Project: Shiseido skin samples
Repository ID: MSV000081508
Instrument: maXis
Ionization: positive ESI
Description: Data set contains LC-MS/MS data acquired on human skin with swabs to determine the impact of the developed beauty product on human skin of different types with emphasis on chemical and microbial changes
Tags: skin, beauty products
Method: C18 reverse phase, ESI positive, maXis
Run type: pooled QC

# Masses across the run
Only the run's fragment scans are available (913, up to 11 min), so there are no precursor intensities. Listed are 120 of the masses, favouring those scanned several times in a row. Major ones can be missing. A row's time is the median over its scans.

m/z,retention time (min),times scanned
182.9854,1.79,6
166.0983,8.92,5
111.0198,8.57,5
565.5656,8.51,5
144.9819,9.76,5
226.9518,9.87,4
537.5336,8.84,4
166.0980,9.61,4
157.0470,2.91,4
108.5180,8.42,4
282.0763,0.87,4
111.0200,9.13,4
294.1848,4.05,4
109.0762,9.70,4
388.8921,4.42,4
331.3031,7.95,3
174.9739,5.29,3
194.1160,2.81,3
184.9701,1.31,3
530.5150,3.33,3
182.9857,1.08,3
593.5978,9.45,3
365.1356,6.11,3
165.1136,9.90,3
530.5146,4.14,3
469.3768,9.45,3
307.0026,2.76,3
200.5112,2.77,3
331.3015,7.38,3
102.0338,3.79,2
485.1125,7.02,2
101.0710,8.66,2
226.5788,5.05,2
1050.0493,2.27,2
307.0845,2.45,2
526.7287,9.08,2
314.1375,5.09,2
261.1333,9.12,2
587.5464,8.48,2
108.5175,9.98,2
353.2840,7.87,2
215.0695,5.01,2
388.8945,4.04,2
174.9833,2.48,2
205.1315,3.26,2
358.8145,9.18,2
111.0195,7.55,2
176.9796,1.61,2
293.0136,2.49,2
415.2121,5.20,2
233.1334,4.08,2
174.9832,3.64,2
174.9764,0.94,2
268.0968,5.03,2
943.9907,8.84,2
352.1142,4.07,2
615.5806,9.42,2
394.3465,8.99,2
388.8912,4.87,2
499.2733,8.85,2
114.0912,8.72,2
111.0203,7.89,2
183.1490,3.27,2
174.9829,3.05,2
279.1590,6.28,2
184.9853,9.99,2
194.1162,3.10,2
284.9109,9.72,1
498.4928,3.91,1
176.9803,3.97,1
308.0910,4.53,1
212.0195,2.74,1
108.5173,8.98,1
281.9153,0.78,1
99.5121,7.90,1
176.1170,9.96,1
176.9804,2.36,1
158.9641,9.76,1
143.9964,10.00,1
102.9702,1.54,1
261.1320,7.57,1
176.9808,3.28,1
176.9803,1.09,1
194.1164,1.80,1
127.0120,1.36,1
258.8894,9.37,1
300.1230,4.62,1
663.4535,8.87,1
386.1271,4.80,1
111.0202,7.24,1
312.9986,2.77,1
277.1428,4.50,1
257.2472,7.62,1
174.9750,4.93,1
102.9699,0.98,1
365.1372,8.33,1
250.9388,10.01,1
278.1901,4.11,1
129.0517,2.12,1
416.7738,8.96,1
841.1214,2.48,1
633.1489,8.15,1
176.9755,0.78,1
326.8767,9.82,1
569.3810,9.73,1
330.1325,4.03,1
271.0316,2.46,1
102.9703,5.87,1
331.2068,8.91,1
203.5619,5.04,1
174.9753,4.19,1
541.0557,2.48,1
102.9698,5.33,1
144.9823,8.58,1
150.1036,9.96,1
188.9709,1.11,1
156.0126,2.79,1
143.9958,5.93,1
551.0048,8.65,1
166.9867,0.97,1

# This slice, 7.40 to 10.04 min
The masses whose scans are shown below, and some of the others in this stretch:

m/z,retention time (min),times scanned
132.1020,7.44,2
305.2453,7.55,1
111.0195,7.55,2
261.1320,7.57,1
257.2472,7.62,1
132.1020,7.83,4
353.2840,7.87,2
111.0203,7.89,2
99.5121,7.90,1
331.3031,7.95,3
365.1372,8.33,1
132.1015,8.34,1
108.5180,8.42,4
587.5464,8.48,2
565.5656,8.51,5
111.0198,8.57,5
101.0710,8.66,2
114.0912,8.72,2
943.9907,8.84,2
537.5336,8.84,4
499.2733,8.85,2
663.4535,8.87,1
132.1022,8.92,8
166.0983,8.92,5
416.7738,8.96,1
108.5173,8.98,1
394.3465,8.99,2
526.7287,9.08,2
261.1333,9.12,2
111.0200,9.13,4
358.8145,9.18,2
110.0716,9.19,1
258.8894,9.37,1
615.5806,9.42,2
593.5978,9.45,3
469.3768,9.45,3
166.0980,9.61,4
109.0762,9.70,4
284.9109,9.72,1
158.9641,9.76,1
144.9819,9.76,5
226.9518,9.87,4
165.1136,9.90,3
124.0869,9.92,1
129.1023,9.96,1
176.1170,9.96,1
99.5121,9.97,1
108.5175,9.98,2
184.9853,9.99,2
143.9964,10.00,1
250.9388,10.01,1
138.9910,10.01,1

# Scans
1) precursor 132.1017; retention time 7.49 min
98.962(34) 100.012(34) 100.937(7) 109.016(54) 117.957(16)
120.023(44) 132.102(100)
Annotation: Best ion formula, uncertain: C6H14NO2+. Some main peaks are unassigned, so the spectrum may be mixed.

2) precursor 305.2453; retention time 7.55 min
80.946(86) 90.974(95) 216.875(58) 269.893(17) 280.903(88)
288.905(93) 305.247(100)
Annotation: Best ion formula, uncertain: C18H34NaO2+. Another ion of the same compound would help confirm this.

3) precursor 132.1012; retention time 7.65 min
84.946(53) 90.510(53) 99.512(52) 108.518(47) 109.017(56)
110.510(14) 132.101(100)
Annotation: Best ion formula, uncertain: C6H14NO2+. A better scan would help confirm this. Some main peaks are unassigned, so the spectrum may be mixed.

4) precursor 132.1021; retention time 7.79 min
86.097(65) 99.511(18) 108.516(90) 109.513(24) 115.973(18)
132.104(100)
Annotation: Losses from the precursor: CH2O2 to 86.097. Ion formula C6H14NO2+; adduct and structure open. A better scan would help confirm this.

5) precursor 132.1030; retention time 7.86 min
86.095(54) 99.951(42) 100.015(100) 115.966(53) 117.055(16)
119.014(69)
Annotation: Best ion formula, uncertain: C6H14NO2+. Some main peaks are unassigned, so the spectrum may be mixed.

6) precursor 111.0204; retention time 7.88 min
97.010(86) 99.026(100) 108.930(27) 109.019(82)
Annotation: Best ion formula, uncertain: C2H8O3P+. Some main peaks are unassigned, so the spectrum may be mixed.

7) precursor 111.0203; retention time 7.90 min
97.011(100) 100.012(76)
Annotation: Best ion formula, uncertain: C2H8O3P+. A better scan would help confirm this. Some main peaks are unassigned, so the spectrum may be mixed.

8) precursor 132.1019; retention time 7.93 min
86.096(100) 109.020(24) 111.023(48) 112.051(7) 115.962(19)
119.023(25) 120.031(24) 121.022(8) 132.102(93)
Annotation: Losses from the precursor: CH2O2 to 86.096. Ion C6H14NO2+, likely [M+H]+ of C6H13NO2; structure open.

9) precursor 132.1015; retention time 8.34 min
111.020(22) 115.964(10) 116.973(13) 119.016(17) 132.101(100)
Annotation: Best ion formula, uncertain: C6H14NO2+.

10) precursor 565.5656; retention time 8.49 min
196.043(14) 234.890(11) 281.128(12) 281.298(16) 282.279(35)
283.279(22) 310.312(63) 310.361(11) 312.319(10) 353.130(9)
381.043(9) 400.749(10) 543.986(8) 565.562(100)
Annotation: Tentatively N-[2-(hexadecanoylamino)ethyl]octadecanamide, CCCCCCCCCCCCCCCCCC(=O)NCCNC(=O)CCCCCCCCCCCCCCC or a related isomer (C36H72N2O2, [M+H]+). A better scan would help confirm this. Estimated probability 0.69.

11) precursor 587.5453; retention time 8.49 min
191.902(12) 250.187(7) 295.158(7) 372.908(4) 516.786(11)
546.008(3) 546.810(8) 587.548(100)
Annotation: Appears at about the same time as scan 10, and the two masses fit one molecule, C36H72N2O2, as [M+H]+ there and [M+Na]+ here. So this ion is probably C36H72N2NaO2+.

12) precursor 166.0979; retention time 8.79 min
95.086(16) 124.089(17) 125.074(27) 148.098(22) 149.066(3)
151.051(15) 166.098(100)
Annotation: Ion formula C8H12N3O+; adduct and structure open. A better scan would help confirm this.

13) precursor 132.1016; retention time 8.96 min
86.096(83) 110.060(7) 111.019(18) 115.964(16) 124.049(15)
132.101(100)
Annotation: Ion C6H14NO2+, likely [M+H]+ of C6H13NO2; structure open. Estimated probability 0.93. Class: Carboxylic acids and derivatives.
Possible structures for C6H13NO2 [M+H]+ (probability):
- Isoleucine, CCC(C)C(N)C(=O)O, p=0.27
- Leucine, CC(C)CC(N)C(=O)O, p=0.05
- something else, p=0.68

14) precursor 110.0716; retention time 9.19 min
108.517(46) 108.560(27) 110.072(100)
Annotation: Best ion formula, uncertain: C5H8N3+. A better scan would help confirm this.

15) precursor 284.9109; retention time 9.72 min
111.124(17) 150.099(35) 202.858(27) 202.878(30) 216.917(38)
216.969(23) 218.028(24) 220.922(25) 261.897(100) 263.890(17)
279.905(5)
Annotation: Reads as inorganic or metal-containing ion. A better scan would help confirm this. Estimated probability 0.75.

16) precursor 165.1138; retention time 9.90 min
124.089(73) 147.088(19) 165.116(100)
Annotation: Ion formula C8H13N4+; adduct and structure open. Estimated probability 0.99.

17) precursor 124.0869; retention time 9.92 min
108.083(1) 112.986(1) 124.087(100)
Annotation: Ion formula C6H10N3+; adduct and structure open. May be an in-source fragment.

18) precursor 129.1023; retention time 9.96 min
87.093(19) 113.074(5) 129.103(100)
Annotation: Ion C6H13N2O+, likely [M+H]+ of C6H12N2O; structure open. Estimated probability 0.93.

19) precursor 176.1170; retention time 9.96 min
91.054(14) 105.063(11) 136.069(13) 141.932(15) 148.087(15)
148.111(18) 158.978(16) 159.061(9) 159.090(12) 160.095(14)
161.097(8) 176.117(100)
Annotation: Losses from the precursor: NH3 to 159.090, C2H4 to 148.087. Ion formula C10H14N3+; adduct and structure open. A better scan would help confirm this.

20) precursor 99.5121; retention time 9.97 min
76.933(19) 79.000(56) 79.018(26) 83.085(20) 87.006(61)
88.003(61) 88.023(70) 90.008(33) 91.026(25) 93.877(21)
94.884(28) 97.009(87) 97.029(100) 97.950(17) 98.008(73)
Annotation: No formula scored well. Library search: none.

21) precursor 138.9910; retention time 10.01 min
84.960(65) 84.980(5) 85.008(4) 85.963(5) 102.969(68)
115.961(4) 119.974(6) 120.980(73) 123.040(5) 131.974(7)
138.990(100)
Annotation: Probably not a sample metabolite as such: calcium adduct ion, CaCH7O5+. Estimated probability 0.79.

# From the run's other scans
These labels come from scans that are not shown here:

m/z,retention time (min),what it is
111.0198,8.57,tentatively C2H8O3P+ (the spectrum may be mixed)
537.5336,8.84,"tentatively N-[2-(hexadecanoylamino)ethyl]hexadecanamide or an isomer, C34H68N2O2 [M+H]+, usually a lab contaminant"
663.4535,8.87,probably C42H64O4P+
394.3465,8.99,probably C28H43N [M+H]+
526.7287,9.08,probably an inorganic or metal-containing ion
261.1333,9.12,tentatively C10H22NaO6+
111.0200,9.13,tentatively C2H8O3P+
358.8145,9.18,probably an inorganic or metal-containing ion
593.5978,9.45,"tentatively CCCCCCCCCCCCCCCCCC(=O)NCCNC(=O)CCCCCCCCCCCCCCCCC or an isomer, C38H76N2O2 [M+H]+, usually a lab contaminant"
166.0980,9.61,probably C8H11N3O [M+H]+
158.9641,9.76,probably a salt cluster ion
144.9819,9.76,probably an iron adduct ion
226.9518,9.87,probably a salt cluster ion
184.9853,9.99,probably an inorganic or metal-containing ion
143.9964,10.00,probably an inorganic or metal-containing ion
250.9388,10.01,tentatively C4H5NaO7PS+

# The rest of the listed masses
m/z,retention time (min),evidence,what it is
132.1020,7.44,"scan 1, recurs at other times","tentatively C6H14NO2+ (the spectrum may be mixed) (perhaps background, or a peak's tail)"
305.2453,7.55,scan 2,tentatively C18H34NaO2+
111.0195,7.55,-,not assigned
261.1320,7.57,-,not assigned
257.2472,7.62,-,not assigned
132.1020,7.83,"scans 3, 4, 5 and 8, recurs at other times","probably C6H13NO2 [M+H]+ (perhaps background, or a peak's tail)"
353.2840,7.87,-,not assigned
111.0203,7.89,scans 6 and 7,tentatively C2H8O3P+ (the spectrum may be mixed)
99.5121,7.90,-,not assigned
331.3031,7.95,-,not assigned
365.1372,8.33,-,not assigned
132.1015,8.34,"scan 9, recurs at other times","tentatively C6H14NO2+ (perhaps background, or a peak's tail)"
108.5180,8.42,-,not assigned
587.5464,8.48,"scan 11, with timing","probably [M+Na]+ of the molecule that gives 565.5656 (tentatively N-[2-(hexadecanoylamino)ethyl]octadecanamide or an isomer), usually a lab contaminant"
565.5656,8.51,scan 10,"tentatively N-[2-(hexadecanoylamino)ethyl]octadecanamide or an isomer, C36H72N2O2 [M+H]+, usually a lab contaminant"
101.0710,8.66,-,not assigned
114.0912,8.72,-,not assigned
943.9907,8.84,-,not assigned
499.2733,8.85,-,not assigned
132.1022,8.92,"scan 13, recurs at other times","probably C6H13NO2 [M+H]+ (perhaps background, or a peak's tail)"
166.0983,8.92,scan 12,probably C8H12N3O+
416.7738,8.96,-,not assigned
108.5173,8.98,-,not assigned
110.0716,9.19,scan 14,tentatively C5H8N3+
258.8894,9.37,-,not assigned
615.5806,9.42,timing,"probably [M+Na]+ of the molecule that gives 593.5978 (C38H76N2O2), usually a lab contaminant"
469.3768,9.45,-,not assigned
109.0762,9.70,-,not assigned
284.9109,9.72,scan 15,probably an inorganic or metal-containing ion
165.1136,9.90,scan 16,C8H13N4+
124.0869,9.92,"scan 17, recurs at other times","probably C6H10N3+ (perhaps background, or a peak's tail)"
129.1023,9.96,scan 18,probably C6H12N2O [M+H]+
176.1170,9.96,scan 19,probably C10H14N3+
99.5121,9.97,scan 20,not assigned
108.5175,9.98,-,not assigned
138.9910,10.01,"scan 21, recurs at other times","probably a calcium adduct ion (perhaps background, or a peak's tail)"

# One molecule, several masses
- At 8.51 min, 2 masses probably come from one molecule, tentatively N-[2-(hexadecanoylamino)ethyl]octadecanamide or an isomer (C36H72N2O2), usually a lab contaminant: 565.5656 [M+H]+ and 587.5464 [M+Na]+.
- At 9.45 min, 2 masses probably come from one molecule, tentatively CCCCCCCCCCCCCCCCCC(=O)NCCNC(=O)CCCCCCCCCCCCCCCCC or an isomer (C38H76N2O2), usually a lab contaminant: 593.5978 [M+H]+ and 615.5806 [M+Na]+.